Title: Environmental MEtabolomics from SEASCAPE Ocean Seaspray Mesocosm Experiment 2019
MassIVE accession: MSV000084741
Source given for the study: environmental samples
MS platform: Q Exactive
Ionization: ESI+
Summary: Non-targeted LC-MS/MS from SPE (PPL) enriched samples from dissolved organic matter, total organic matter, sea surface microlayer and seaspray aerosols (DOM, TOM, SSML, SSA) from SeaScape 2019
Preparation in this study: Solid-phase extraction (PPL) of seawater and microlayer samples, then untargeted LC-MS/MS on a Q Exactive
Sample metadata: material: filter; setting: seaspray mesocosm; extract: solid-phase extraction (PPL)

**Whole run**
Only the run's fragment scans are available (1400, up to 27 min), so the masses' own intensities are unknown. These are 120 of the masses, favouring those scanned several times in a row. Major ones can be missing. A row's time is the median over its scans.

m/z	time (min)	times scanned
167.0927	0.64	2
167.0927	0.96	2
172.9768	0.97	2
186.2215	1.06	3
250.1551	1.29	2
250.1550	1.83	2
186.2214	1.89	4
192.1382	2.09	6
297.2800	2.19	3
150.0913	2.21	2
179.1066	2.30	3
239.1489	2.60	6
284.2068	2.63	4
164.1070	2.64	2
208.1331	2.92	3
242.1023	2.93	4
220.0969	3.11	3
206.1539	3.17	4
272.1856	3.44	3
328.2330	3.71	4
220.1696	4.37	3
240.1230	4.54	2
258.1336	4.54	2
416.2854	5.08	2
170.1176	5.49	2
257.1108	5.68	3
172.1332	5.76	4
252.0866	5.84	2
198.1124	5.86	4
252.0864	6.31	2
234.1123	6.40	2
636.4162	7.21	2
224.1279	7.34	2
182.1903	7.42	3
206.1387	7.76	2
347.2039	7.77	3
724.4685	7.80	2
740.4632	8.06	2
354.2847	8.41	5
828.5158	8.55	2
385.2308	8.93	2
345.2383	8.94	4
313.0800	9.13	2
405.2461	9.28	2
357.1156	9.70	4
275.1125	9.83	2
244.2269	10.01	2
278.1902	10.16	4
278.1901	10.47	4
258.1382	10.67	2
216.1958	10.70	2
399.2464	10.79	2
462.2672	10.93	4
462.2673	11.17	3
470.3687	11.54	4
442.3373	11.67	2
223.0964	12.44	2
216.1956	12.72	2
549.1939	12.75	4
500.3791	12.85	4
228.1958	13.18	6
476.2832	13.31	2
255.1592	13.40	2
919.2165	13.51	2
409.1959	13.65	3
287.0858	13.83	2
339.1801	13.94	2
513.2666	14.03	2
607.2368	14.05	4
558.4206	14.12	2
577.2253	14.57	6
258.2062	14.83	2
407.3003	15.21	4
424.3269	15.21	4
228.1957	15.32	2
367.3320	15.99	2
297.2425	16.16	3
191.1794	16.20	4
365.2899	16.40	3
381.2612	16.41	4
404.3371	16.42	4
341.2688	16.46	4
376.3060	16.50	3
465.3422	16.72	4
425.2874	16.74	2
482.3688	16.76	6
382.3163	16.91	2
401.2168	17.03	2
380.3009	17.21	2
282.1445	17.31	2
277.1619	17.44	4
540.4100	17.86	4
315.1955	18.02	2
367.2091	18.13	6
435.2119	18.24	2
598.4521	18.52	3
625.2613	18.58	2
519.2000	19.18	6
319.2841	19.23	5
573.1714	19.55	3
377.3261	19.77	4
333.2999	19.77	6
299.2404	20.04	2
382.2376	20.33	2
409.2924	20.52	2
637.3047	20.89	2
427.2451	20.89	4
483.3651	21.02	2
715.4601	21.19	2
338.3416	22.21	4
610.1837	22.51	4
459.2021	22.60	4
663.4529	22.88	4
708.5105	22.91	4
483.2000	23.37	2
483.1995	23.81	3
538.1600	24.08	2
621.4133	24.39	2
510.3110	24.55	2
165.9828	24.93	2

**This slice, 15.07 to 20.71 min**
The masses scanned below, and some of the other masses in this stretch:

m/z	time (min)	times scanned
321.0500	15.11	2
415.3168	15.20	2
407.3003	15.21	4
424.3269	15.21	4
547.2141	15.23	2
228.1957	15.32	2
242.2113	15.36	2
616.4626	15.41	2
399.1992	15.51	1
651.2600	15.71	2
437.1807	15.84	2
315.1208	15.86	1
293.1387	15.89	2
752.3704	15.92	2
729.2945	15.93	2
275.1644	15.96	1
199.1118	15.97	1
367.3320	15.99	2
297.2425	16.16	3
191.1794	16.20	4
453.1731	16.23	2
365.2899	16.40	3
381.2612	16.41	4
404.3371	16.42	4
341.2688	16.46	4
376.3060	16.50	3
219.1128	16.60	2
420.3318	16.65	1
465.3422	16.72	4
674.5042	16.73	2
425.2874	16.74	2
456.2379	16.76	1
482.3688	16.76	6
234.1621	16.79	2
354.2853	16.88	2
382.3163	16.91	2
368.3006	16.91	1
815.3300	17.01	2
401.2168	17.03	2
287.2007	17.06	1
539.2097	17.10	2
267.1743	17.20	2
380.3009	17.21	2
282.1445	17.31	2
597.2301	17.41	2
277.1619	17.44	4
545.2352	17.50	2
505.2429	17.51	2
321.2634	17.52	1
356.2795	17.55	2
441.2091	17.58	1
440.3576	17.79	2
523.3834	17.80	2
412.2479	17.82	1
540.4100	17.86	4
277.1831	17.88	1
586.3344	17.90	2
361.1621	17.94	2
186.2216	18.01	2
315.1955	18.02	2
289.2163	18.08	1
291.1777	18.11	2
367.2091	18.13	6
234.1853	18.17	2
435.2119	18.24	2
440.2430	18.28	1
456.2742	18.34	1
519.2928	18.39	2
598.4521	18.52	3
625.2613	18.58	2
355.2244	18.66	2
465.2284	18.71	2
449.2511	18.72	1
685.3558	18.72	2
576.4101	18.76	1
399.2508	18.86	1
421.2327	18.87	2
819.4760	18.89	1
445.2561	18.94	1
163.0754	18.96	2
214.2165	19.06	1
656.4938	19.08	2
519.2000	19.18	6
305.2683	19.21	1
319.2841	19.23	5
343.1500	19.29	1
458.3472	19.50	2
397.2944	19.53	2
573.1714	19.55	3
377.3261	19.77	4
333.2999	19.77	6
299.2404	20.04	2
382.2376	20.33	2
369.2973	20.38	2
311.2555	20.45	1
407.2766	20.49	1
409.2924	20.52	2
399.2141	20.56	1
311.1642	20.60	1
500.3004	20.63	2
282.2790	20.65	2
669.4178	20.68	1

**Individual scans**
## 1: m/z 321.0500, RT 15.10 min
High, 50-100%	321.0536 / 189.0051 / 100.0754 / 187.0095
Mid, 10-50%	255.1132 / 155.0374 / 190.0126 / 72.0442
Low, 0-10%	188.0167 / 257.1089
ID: Low-mass fragments fit 100.0754 C5H10NO+, 72.0442 C3H6NO+. Tentative formulas, best first: C9H13N4O7S+, score 0.17; C15H11F2N2O2S+, score 0.09. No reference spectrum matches.

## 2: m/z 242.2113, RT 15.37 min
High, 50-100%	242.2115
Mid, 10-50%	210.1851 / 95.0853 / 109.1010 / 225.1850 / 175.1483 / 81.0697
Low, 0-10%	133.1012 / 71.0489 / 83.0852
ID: The ion is C14H28NO2+. (p = 1.00).
Peak assignments:
- 242.2115: C14H28NO2+ precursor
- 225.1850: C14H25O2+ (NH3 lost)
- 210.1851: C13H24NO+ (CH4O lost)
- 175.1483: C13H19+
- 133.1012: C10H13+
- 109.1010: C8H13+ (C6H15NO2 lost)
- 95.0853: C7H11+ (C7H17NO2 lost)
- 83.0852: C6H11+ (C8H17NO2 lost)
- 81.0697: C6H9+ (C8H19NO2 lost)
- 71.0489: C4H7O+ (C10H21NO lost)

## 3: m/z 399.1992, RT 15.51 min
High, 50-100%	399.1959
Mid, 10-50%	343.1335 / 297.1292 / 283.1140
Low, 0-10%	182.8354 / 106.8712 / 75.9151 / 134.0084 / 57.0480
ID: Best ion formula, uncertain: C18H32NaO8+.

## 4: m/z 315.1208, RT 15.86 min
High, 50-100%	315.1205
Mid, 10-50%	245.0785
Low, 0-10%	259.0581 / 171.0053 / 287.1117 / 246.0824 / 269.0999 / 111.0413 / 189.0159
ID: Ion C16H20NaO5+, likely [M+Na]+ of C16H20O5; structure open. (p = 0.96). Class: Benzene and substituted derivatives.
Peak assignments:
- 315.1205: C16H20NaO5+ precursor
- 259.0581: C12H12NaO5+ (C4H8 lost)
- 245.0785: C12H14NaO4+ (C4H6O lost)
- 111.0413: C4H8NaO2+
Chance of each structure for C16H20O5 [M+Na]+:
- 0.08 CCCCOC(=O)c1ccccc1C(=O)OCC1(C)CO1 (in silico)
- 0.07 2-O-butanoyl 1-O-butyl benzene-1,2-dicarboxylate, CCCCOC(=O)c1ccccc1C(=O)OC(=O)CCC
- 0.85 none of these

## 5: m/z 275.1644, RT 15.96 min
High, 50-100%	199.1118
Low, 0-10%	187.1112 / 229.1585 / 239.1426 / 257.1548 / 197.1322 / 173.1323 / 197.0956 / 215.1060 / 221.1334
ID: Ion C17H23O3+, likely [M+H]+ of C17H22O3; structure open. (p = 0.90).
Peak assignments:
- 239.1426: C17H19O+ (2 H2O lost)
- 229.1585: C16H21O+ (CH2O2 lost)
- 215.1060: C14H15O2+ (C3H8O lost)
- 199.1118: C14H15O+ (C3H8O2 lost)
- 197.1322: C15H17+ (C2H6O3 lost)
- 197.0956: C14H13O+
- 187.1112: C13H15O+ (C4H8O2 lost)
- 173.1323: C13H17+ (C4H6O3 lost)

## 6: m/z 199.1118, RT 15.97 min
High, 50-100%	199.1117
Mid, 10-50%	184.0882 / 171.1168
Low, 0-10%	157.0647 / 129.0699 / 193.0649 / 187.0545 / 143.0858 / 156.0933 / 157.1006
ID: The ion is C14H15O+. (p = 1.00).
Peak assignments:
- 199.1117: C14H15O+ precursor
- 184.0882: C13H12O+•
- 171.1168: C13H15+ (CO lost)
- 157.1006: C12H13+ (C2H2O lost)
- 157.0647: C11H9O+ (C3H6 lost)
- 156.0933: C12H12+•
- 143.0858: C11H11+ (C3H4O lost)
- 129.0699: C10H9+ (C4H6O lost)

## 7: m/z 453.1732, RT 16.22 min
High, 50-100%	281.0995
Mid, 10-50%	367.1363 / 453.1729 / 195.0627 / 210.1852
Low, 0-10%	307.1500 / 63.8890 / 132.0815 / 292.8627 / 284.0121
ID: Ion C20H30NaO10+, likely [M+Na]+ of C20H30O10; structure open. (p = 0.98).
Peak assignments:
- 453.1729: C20H30NaO10+ precursor
- 367.1363: C16H24NaO8+ (C4H6O2 lost)
- 281.0995: C12H18NaO6+ (C8H12O4 lost)
- 195.0627: C8H12NaO4+
Chance of each structure for C20H30O10 [M+Na]+:
- 0.45 CC1CC(=O)OC(C)CC(=O)OC(C)CC(=O)OC(C)CC(=O)OC(C)CC(=O)O1
- 0.06 COCOC1C=CC(=O)OC(C)CC(=O)OC(C)C(OCOC)C=CC(=O)OC1C
- 0.04 CCC1OC(=O)C(CC)OC(=O)C(CC)OC(=O)C(CC)OC(=O)C(CC)OC1=O
- 0.45 none of these

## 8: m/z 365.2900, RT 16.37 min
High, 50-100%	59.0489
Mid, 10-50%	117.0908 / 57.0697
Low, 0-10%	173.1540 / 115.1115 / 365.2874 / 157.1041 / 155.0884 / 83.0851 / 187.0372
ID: Ion C19H41O6+, likely [M+H]+ of C19H40O6; structure open. (p = 0.97).
Peak assignments:
- 365.2874: C19H41O6+ precursor
- 173.1540: C10H21O2+ (C9H20O4 lost)
- 117.0908: C6H13O2+
- 115.1115: C7H15O+
- 59.0489: C3H7O+
- 57.0697: C4H9+
Chance of each structure for C19H40O6 [M+H]+:
- 0.08 5,8,11,14-tetramethyl-4,7,10,13,16-pentaoxaicosan-2-ol, CCCCOCC(C)OCC(C)OCC(C)OCC(C)OCC(C)O
- 0.06 CCCCOC(C)COC(C)COC(C)COC(C)COC(C)CO
- 0.86 none of these

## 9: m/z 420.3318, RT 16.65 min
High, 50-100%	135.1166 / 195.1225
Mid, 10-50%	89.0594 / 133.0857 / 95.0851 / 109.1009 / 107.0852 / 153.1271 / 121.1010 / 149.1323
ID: Ion C22H46NO6+, likely [M+NH4]+ of C22H42O6; structure open. (p = 0.91).
Peak assignments:
- 195.1225: C8H19O5+
- 153.1271: C10H17O+
- 149.1323: C11H17+
- 135.1166: C10H15+
- 121.1010: C9H13+
- 109.1009: C8H13+
- 107.0852: C8H11+
- 95.0851: C7H11+

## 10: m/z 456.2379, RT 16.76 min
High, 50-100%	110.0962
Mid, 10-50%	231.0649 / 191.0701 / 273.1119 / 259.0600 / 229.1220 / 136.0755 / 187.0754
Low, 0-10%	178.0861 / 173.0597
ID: Best ion formula, uncertain: C26H34NO6+. (p = 0.79).
Peak assignments:
- 273.1119: C16H17O4+ (C10H17NO2 lost)
- 259.0600: C14H11O5+ (C12H23NO lost)
- 231.0649: C13H11O4+
- 229.1220: C15H17O2+
- 191.0701: C11H11O3+
- 187.0754: C12H11O2+
- 178.0861: C10H12NO2+
- 173.0597: C11H9O2+
- 136.0755: C8H10NO+
- 110.0962: C7H12N+

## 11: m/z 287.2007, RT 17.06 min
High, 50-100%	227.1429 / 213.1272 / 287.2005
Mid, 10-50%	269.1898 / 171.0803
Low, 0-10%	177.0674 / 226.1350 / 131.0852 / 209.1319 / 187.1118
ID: The ion is C19H27O2+. (p = 1.00).
Peak assignments:
- 287.2005: C19H27O2+ precursor
- 269.1898: C19H25O+ (H2O lost)
- 227.1429: C16H19O+ (C3H8O lost)
- 213.1272: C15H17O+ (C4H10O lost)
- 209.1319: C16H17+
- 171.0803: C12H11O+ (C7H16O lost)
- 131.0852: C10H11+ (C9H16O2 lost)

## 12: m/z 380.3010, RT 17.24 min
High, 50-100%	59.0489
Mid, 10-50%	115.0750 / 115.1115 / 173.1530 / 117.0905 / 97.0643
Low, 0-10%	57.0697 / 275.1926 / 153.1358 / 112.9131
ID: Ion C19H42NO6+, likely [M+NH4]+ of C19H38O6; structure open. (p = 0.96).
Peak assignments:
- 173.1530: C10H21O2+
- 117.0905: C6H13O2+
- 115.1115: C7H15O+
- 115.0750: C6H11O2+
- 97.0643: C6H9O+
- 59.0489: C3H7O+
- 57.0697: C4H9+

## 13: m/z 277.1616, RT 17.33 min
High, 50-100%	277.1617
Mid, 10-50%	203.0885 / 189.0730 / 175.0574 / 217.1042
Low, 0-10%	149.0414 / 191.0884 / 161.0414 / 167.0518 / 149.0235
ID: The ion is C17H25OS+. (p = 0.91).
Peak assignments:
- 277.1617: C17H25OS+ precursor
- 217.1042: C14H17S+ (C3H8O lost)
- 203.0885: C13H15S+ (C4H10O lost)
- 191.0884: C12H15S+ (C5H10O lost)
- 189.0730: C12H13S+ (C5H12O lost)
- 175.0574: C11H11S+ (C6H14O lost)
- 167.0518: C9H11OS+ (C8H14 lost)
- 161.0414: C10H9S+ (C7H16O lost)
- 149.0414: C9H9S+ (C8H16O lost)

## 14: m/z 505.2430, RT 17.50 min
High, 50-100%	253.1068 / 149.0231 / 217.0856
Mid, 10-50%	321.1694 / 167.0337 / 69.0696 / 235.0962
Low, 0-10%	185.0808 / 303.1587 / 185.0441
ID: Best ion formula, uncertain: C27H37O9+. (p = 0.64).
Peak assignments:
- 321.1694: C18H25O5+ (C9H12O4 lost)
- 303.1587: C18H23O4+
- 253.1068: C13H17O5+
- 235.0962: C13H15O4+
- 217.0856: C13H13O3+
- 185.0808: C9H13O4+
- 185.0441: C8H9O5+
- 167.0337: C8H7O4+
- 149.0231: C8H5O3+
- 69.0696: C5H9+

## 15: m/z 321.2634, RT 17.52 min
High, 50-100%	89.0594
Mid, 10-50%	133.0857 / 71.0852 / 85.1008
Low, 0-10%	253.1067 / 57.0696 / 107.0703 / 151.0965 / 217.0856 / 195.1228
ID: Ion C17H37O5+, likely [M+H]+ of C17H36O5; structure open. (p = 0.97).
Peak assignments:
- 195.1228: C8H19O5+ (C9H18 lost)
- 151.0965: C6H15O4+ (C11H22O lost)
- 107.0703: C4H11O3+
- 85.1008: C6H13+
- 71.0852: C5H11+
- 57.0696: C4H9+

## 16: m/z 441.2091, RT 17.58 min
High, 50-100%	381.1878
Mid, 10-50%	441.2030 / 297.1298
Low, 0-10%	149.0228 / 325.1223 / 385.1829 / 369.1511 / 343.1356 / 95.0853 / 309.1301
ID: Ion C20H34NaO9+, likely [M+Na]+ of C20H34O9; structure open. (p = 0.92). Class: Carboxylic acids and derivatives.
Peak assignments:
- 385.1829: C17H30NaO8+ (C3H4O lost)
- 381.1878: C18H30NaO7+ (C2H4O2 lost)
- 369.1511: C16H26NaO8+ (C4H8O lost)
- 297.1298: C13H22NaO6+ (C7H12O3 lost)
- 149.0228: C8H5O3+

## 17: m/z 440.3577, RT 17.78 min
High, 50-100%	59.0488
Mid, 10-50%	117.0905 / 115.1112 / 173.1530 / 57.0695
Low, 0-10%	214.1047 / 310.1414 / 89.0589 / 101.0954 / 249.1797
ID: Ion C22H50NO7+, likely [M+NH4]+ of C22H46O7; structure open. (p = 0.96). Class: Organooxygen compounds.
Peak assignments:
- 173.1530: C10H21O2+
- 117.0905: C6H13O2+
- 115.1112: C7H15O+
- 89.0589: C4H9O2+
- 59.0488: C3H7O+
- 57.0695: C4H9+
Chance of each structure for C22H46O7 [M+NH4]+:
- 0.44 CCCCOCC(C)OCC(C)OCC(C)OCC(C)OCC(C)OCC(C)O
- 0.14 CCCCOC(C)COC(C)COC(C)COC(C)COC(C)COC(C)CO
- 0.05 CC(C)COC(C)COC(C)COC(C)COC(C)COC(C)COC(C)CO
- 0.37 none of these

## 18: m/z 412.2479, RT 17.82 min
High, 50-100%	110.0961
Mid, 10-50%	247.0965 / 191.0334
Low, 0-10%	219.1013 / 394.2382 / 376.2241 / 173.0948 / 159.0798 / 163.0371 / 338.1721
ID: Ion C25H34NO4+, likely [M+H]+ of C25H33NO4; structure open. (p = 0.74).
Peak assignments:
- 394.2382: C25H32NO3+ (H2O lost)
- 247.0965: C14H15O4+ (C11H19N lost)
- 219.1013: C13H15O3+ (C12H19NO lost)
- 191.0334: C10H7O4+
- 159.0798: C11H11O+
- 110.0961: C7H12N+

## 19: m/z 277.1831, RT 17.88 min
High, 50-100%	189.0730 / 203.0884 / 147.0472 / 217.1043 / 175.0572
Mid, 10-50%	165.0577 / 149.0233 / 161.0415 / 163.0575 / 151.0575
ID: Formula: undetermined. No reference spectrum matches.

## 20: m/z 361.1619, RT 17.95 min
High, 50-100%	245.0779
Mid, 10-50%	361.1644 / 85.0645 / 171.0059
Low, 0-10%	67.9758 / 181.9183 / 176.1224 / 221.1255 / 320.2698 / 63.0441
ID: Ion C18H26NaO6+, likely [M+Na]+ of C18H26O6; structure open. (p = 0.97).
Peak assignments:
- 361.1644: C18H26NaO6+ precursor
- 245.0779: C12H14NaO4+ (C6H12O2 lost)
- 85.0645: C5H9O+
- 63.0441: C2H7O2+

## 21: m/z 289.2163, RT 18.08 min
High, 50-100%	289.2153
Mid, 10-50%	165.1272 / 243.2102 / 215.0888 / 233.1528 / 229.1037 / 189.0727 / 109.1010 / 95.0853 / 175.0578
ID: The ion is C19H29O2+. (p = 0.99).
Peak assignments:
- 289.2153: C19H29O2+ precursor
- 243.2102: C18H27+ (CH2O2 lost)
- 233.1528: C15H21O2+ (C4H8 lost)
- 165.1272: C11H17O+ (C8H12O lost)
- 109.1010: C8H13+ (C11H16O2 lost)
- 95.0853: C7H11+ (C12H18O2 lost)

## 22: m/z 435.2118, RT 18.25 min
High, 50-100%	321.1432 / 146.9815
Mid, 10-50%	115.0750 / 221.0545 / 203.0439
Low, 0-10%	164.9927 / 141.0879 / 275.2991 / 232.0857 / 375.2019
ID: Ion C18H37NaO8P+, likely [M+Na]+ of C18H37O8P; structure open. (p = 0.98).
Peak assignments:
- 321.1432: C12H27NaO6P+ (C6H10O2 lost)
- 221.0545: C6H15NaO5P+
- 203.0439: C6H13NaO4P+
- 146.9815: C2H5NaO4P+
- 115.0750: C6H11O2+
Chance of each structure for C18H37O8P [M+Na]+:
- 0.11 bis(2-butoxyethyl) 2-(4-oxobutoxy)ethyl phosphate, CCCCOCCOP(=O)(OCCOCCCC)OCCOCCCC=O
- 0.08 CCCCOCCOP(=O)(OCCOCCCC)OCCOC(=O)CCC (in silico)
- 0.03 CCCCOCCOP(=O)(OCCOCCCC)OCCOC(=O)C(C)C (in silico)
- 0.78 none of these

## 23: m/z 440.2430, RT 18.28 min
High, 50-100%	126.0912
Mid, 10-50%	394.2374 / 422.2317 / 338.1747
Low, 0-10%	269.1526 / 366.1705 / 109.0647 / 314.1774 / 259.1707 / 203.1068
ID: The ion is C26H34NO5+. (p = 0.99).
Peak assignments:
- 422.2317: C26H32NO4+ (H2O lost)
- 394.2374: C25H32NO3+ (CH2O2 lost)
- 366.1705: C22H24NO4+ (C4H10O lost)
- 338.1747: C21H24NO3+ (C5H10O2 lost)
- 269.1526: C18H21O2+ (C8H13NO3 lost)
- 203.1068: C13H15O2+
- 126.0912: C7H12NO+
- 109.0647: C7H9O+

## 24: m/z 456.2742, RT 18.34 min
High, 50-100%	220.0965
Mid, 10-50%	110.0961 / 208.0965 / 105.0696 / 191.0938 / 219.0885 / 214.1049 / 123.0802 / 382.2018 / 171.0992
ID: Best ion formula, uncertain: C27H38NO5+. (p = 0.87).
Peak assignments:
- 382.2018: C23H28NO4+ (C4H10O lost)
- 220.0965: C12H14NO3+
- 219.0885: C12H13NO3+•
- 208.0965: C11H14NO3+
- 191.0938: C11H13NO2+•
- 123.0802: C8H11O+
- 110.0961: C7H12N+
- 105.0696: C8H9+

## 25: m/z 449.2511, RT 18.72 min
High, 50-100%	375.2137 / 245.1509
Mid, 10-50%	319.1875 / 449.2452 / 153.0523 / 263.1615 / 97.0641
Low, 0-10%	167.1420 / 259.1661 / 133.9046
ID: Ion C23H38NaO7+, likely [M+Na]+ of C23H38O7; structure open. (p = 0.98).
Peak assignments:
- 449.2452: C23H38NaO7+ precursor
- 375.2137: C20H32NaO5+ (C3H6O2 lost)
- 319.1875: C17H28NaO4+ (C6H10O3 lost)
- 263.1615: C14H24NaO3+ (C9H14O4 lost)
- 259.1661: C15H24NaO2+ (C8H14O5 lost)
- 245.1509: C14H22NaO2+
- 167.1420: C11H19O+
- 153.0523: C6H10NaO3+
- 97.0641: C6H9O+

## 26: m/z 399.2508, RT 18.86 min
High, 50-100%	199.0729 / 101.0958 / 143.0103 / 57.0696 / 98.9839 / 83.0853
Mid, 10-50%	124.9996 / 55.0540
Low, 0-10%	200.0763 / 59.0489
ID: [M+H]+, C18H39O7P, C(CC)COCCOP(=O)(OCCOCCCC)OCCOCCCC, Tri(butoxyethyl)phosphate [level 2].
Peak assignments:
- 199.0729: C6H16O5P+
- 143.0103: C2H8O5P+
- 124.9996: C2H6O4P+
- 101.0958: C6H13O+
- 98.9839: H4O4P+
- 83.0853: C6H11+
- 59.0489: C3H7O+
- 57.0696: C4H9+
- 55.0540: C4H7+

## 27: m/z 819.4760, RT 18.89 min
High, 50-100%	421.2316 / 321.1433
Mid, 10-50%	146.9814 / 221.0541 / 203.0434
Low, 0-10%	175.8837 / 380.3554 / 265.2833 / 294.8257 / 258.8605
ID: Appears at about the same time as scan 26, and together they fit one molecule, C18H39O7P, as [M+H]+ there and [2M+Na]+ here. So this ion is probably C36H78NaO14P2+.
Peak assignments:
- 421.2316: C18H39NaO7P+
- 321.1433: C12H27NaO6P+
- 221.0541: C6H15NaO5P+

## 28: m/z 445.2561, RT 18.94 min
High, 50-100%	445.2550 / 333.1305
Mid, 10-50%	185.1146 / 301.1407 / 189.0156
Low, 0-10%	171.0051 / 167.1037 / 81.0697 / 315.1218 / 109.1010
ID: Ion C24H38NaO6+, likely [M+Na]+ of C24H38O6; structure open. (p = 0.96).
Peak assignments:
- 445.2550: C24H38NaO6+ precursor
- 333.1305: C16H22NaO6+ (C8H16 lost)
- 301.1407: C16H22NaO4+ (C8H16O2 lost)
- 189.0156: C8H6NaO4+
- 185.1146: C8H18NaO3+
- 167.1037: C8H16NaO2+

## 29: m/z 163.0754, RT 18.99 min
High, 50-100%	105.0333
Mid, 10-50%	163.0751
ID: Ion C10H11O2+, likely [M+H]+ of C10H10O2; structure open. A better scan would help confirm this. (p = 0.90).
Peak assignments:
- 163.0751: C10H11O2+ precursor
- 105.0333: C7H5O+ (C3H6O lost)
Chance of each structure for C10H10O2 [M+H]+:
- 0.31 Allyl benzoate, C=CCOC(=O)c1ccccc1
- 0.12 1-(7-methoxycyclohepta-1,3,4,6-tetraen-1-yl)ethanone, COC1=CC=C=CC=C1C(C)=O
- 0.12 3-methyl-2,4-benzodioxepine, CC1OC=c2ccccc2=CO1
- 0.45 none of these

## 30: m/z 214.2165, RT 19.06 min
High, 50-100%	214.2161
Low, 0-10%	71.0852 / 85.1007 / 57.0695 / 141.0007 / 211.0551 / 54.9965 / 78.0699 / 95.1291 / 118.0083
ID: The ion is C13H28NO+. (p = 0.96).
Peak assignments:
- 214.2161: C13H28NO+ precursor
- 85.1007: C6H13+ (C7H15NO lost)
- 71.0852: C5H11+ (C8H17NO lost)
- 57.0695: C4H9+ (C9H19NO lost)

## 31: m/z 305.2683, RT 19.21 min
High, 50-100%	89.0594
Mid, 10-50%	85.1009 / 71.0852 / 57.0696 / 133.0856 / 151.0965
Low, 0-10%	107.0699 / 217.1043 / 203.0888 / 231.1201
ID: [M+H]+ of C17H36O4; a weak lead is 2-[2-(2-undecoxyethoxy)ethoxy]ethanol, CCCCCCCCCCCOCCOCCOCCO or something close to it. (p = 0.69). Class: Organooxygen compounds.
Peak assignments:
- 151.0965: C6H15O4+ (C11H22 lost)
- 107.0699: C4H11O3+ (C13H26O lost)
- 85.1009: C6H13+
- 71.0852: C5H11+
- 57.0696: C4H9+

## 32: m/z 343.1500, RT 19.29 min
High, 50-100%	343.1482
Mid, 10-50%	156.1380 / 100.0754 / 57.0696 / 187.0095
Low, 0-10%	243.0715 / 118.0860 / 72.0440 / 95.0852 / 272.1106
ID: Tentative formulas, best first: C15H23N2O7+, score 0.51. If C15H23N2O7+: peaks explained: 156.1380 C9H18NO+, 118.0860 C5H12NO2+, 100.0754 C5H10NO+, 95.0852 C7H11+, 72.0440 C3H6NO+, 57.0696 C4H9+. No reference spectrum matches.

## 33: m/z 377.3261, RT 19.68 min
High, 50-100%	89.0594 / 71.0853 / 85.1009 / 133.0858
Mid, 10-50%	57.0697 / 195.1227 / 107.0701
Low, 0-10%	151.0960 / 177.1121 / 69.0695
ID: Ion C21H45O5+, likely [M+H]+ of C21H44O5; structure open. (p = 0.97).
Peak assignments:
- 195.1227: C8H19O5+ (C13H26 lost)
- 151.0960: C6H15O4+
- 107.0701: C4H11O3+
- 85.1009: C6H13+
- 71.0853: C5H11+
- 69.0695: C5H9+
- 57.0697: C4H9+
Chance of each structure for C21H44O5 [M+H]+:
- 0.57 2-[2-[2-(2-tridecoxyethoxy)ethoxy]ethoxy]ethanol, CCCCCCCCCCCCCOCCOCCOCCOCCO
- 0.43 none of these

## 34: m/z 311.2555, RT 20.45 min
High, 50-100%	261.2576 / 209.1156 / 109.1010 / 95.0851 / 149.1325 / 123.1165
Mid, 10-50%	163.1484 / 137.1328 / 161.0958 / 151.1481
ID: Low-mass fragments fit 109.1010 C8H13+, 95.0851 C7H11+. Formula: undetermined. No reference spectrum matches.

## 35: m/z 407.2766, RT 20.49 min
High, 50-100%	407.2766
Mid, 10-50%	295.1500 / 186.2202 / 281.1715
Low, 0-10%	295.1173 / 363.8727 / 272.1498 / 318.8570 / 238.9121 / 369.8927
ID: The ion is C22H40NaO5+. This ion alone may not settle the call.

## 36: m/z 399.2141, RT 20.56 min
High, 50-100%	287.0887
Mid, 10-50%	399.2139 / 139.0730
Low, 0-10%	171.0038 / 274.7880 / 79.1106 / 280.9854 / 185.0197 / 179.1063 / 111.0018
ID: Best ion formula, uncertain: C22H32NaO5+. This ion alone may not settle the call. (p = 0.72).
Peak assignments:
- 399.2139: C22H32NaO5+ precursor
- 287.0887: C14H16NaO5+ (C8H16 lost)
- 139.0730: C6H12NaO2+

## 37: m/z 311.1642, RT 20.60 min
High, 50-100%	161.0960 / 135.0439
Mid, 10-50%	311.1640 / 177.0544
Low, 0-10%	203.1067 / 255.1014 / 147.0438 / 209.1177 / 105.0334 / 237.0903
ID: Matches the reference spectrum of Avobenzone. Formula C20H22O3, ion [M+H]+, structure COc1ccc(C(=O)CC(=O)c2ccc(C(C)(C)C)cc2)cc1.
Peak assignments:
- 311.1640: C20H23O3+ precursor
- 255.1014: C16H15O3+ (piece *c1ccc(C(=O)CC(=O)c2ccc(OC)cc2)cc1)
- 237.0903: C16H13O2+ (C4H10O lost)
- 203.1067: C13H15O2+ (piece *C(=O)CC(=O)c1ccc(C(C)(C)C)cc1)
- 177.0544: C10H9O3+ (piece *C(=O)CC(=O)c1ccc(OC)cc1)
- 161.0960: C11H13O+ (piece *C(=O)c1ccc(C(C)(C)C)cc1)
- 147.0438: C9H7O2+ (C11H16O lost)
- 135.0439: C8H7O2+ methylenedioxybenzyl or methoxybenzoyl
- 105.0334: C7H5O+ benzoyl

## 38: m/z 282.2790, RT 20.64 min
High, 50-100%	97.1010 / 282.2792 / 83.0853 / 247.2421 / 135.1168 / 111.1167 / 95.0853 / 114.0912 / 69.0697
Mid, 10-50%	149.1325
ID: Tentatively the lipid FA 18:1 amide (C18H35NO, [M+H]+). (p = 0.52).
Peak assignments:
- 282.2792: C18H36NO+ precursor
- 247.2421: C18H31+ (H2O + NH3 lost)
- 149.1325: C11H17+
- 135.1168: C10H15+
- 114.0912: C6H12NO+ (C12H24 lost)
- 111.1167: C8H15+ (C10H21NO lost)
- 97.1010: C7H13+ (C11H23NO lost)
- 95.0853: C7H11+ (C11H25NO lost)
- 83.0853: C6H11+ (C12H25NO lost)
- 69.0697: C5H9+

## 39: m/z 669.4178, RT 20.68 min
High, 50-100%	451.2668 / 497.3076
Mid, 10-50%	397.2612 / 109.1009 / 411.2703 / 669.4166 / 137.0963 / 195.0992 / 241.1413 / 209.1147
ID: Ion C34H62NaO11+, likely [M+Na]+ of C34H62O11; structure open. (p = 0.97).
Peak assignments:
- 669.4166: C34H62NaO11+ precursor
- 497.3076: C25H46NaO8+ (C9H16O3 lost)
- 451.2668: C23H40NaO7+
- 411.2703: C21H40NaO6+
- 241.1413: C11H22NaO4+
- 209.1147: C10H18NaO3+
- 195.0992: C9H16NaO3+
- 137.0963: C9H13O+
- 109.1009: C8H13+

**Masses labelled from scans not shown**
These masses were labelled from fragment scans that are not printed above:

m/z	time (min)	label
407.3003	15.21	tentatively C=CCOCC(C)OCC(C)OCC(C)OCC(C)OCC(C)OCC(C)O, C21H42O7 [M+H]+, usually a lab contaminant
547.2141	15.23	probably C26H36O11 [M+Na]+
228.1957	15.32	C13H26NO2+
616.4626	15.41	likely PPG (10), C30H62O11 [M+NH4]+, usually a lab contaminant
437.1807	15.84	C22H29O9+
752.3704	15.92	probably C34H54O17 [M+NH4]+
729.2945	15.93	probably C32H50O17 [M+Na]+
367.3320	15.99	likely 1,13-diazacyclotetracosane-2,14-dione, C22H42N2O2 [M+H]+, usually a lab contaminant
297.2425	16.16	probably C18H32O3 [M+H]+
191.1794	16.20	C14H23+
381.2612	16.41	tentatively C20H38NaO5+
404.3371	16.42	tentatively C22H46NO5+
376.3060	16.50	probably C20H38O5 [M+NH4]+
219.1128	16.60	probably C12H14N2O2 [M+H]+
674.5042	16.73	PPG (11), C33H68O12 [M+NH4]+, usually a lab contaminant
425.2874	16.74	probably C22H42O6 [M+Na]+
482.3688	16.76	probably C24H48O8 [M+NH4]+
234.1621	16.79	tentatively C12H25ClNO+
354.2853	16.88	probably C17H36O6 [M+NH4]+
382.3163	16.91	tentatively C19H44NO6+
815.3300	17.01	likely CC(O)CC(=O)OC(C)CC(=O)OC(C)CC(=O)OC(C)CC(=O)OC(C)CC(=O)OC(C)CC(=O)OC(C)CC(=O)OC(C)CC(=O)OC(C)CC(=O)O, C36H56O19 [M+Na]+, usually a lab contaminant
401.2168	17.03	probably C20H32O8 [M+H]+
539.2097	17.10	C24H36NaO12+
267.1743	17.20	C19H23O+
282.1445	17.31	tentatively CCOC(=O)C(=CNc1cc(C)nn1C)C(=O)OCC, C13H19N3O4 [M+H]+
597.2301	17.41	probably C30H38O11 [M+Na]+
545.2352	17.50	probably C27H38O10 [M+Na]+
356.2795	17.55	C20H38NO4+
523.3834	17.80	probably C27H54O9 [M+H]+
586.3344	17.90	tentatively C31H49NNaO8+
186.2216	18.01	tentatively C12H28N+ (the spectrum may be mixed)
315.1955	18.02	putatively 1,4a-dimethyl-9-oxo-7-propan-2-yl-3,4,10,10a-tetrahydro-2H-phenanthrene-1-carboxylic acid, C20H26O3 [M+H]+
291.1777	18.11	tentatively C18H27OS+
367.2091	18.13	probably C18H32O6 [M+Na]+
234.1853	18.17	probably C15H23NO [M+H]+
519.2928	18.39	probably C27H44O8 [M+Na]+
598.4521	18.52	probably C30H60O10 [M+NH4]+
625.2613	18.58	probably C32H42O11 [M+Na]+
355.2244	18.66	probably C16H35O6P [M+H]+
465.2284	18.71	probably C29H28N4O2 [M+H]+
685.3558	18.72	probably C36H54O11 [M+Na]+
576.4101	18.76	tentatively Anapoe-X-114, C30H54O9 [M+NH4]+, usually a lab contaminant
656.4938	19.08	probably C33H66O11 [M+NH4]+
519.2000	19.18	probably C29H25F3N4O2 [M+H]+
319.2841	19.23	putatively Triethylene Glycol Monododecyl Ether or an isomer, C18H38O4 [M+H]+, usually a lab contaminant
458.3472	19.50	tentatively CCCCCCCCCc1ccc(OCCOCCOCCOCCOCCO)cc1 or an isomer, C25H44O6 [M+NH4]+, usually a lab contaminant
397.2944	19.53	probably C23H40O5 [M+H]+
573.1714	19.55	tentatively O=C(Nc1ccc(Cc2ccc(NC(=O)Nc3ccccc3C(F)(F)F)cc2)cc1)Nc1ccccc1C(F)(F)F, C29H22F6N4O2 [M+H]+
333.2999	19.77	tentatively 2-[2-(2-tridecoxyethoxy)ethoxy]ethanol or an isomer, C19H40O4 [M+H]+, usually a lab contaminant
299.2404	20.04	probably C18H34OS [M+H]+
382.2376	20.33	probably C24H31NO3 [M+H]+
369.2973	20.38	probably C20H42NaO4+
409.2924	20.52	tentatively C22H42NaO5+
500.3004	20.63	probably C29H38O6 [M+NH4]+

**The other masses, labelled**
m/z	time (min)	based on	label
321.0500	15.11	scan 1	no label
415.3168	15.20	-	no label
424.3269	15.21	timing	probably [M+NH4]+ of the molecule that gives 407.3003 (tentatively C=CCOCC(C)OCC(C)OCC(C)OCC(C)OCC(C)OCC(C)O), usually a lab contaminant
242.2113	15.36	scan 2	C14H28NO2+
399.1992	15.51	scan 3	tentatively C18H32NaO8+
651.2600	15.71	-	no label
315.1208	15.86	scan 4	probably C16H20O5 [M+Na]+
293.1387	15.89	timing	probably [M+H]+ of the molecule that gives 315.1208 (C16H20O5)
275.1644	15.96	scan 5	probably C17H22O3 [M+H]+
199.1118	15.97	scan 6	C14H15O+
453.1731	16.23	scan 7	probably C20H30O10 [M+Na]+
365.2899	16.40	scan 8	probably C19H40O6 [M+H]+
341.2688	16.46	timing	probably [M+H-H2O]+ of the molecule that gives 376.3060 (C20H38O5)
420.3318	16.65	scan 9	probably C22H42O6 [M+NH4]+
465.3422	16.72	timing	probably [M+H]+ of the molecule that gives 482.3688 (C24H48O8)
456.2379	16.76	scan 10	tentatively C26H34NO6+
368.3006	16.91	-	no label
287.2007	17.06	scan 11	C19H27O2+
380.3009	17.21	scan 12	probably C19H38O6 [M+NH4]+
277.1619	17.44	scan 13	C17H25OS+
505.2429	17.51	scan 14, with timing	probably [M+H-H2O]+ of the molecule that gives 545.2352 (C27H38O10)
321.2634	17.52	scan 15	probably C17H36O5 [M+H]+
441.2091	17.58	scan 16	probably C20H34O9 [M+Na]+
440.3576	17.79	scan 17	probably C22H46O7 [M+NH4]+
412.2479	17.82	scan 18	probably C25H33NO4 [M+H]+
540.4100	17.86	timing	probably [M+NH4]+ of the molecule that gives 523.3834 (C27H54O9)
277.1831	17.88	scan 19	no label
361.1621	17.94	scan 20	probably C18H26O6 [M+Na]+
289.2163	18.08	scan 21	C19H29O2+
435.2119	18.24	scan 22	probably C18H37O8P [M+Na]+
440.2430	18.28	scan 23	C26H34NO5+
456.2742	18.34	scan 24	tentatively C27H38NO5+
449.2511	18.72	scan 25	probably C23H38O7 [M+Na]+
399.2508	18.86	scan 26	putatively Tri(butoxyethyl)phosphate, C18H39O7P [M+H]+, usually a lab contaminant
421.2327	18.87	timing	probably [M+Na]+ of the molecule that gives 399.2508 (putatively Tri(butoxyethyl)phosphate), usually a lab contaminant
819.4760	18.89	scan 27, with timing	probably [2M+Na]+ of the molecule that gives 399.2508 (putatively Tri(butoxyethyl)phosphate), usually a lab contaminant
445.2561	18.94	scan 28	probably C24H38O6 [M+Na]+
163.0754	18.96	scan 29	probably C10H10O2 [M+H]+
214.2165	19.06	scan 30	C13H28NO+
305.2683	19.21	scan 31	tentatively 2-[2-(2-undecoxyethoxy)ethoxy]ethanol or an isomer, C17H36O4 [M+H]+, usually a lab contaminant
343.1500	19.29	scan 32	no label
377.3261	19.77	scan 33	probably C21H44O5 [M+H]+
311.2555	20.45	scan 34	no label
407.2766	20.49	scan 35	probably C22H40NaO5+
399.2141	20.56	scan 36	tentatively C22H32NaO5+
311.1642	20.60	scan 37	putatively Avobenzone, C20H22O3 [M+H]+
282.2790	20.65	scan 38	tentatively FA 18:1 amide, C18H35NO [M+H]+, usually a lab contaminant
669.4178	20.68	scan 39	probably C34H62O11 [M+Na]+

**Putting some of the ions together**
- At 15.21 min, 2 masses probably come from one molecule, tentatively C=CCOCC(C)OCC(C)OCC(C)OCC(C)OCC(C)OCC(C)O (C21H42O7), usually a lab contaminant: 407.3003 [M+H]+ and 424.3269 [M+NH4]+.
- At 15.86 min, 2 masses probably come from one molecule, C16H20O5: 315.1208 [M+Na]+ and 293.1387 [M+H]+.
- At 16.50 min, 2 masses probably come from one molecule, C20H38O5: 376.3060 [M+NH4]+ and 341.2688 [M+H-H2O]+.
- At 16.76 min, 2 masses probably come from one molecule, C24H48O8: 482.3688 [M+NH4]+ and 465.3422 [M+H]+.
- At 17.50 min, 2 masses probably come from one molecule, C27H38O10: 545.2352 [M+Na]+ and 505.2429 [M+H-H2O]+.
- At 17.80 min, 2 masses probably come from one molecule, C27H54O9: 523.3834 [M+H]+ and 540.4100 [M+NH4]+.
- At 18.86 min, 3 masses probably come from one molecule, putatively Tri(butoxyethyl)phosphate (C18H39O7P), usually a lab contaminant: 399.2508 [M+H]+, 421.2327 [M+Na]+ and 819.4760 [2M+Na]+.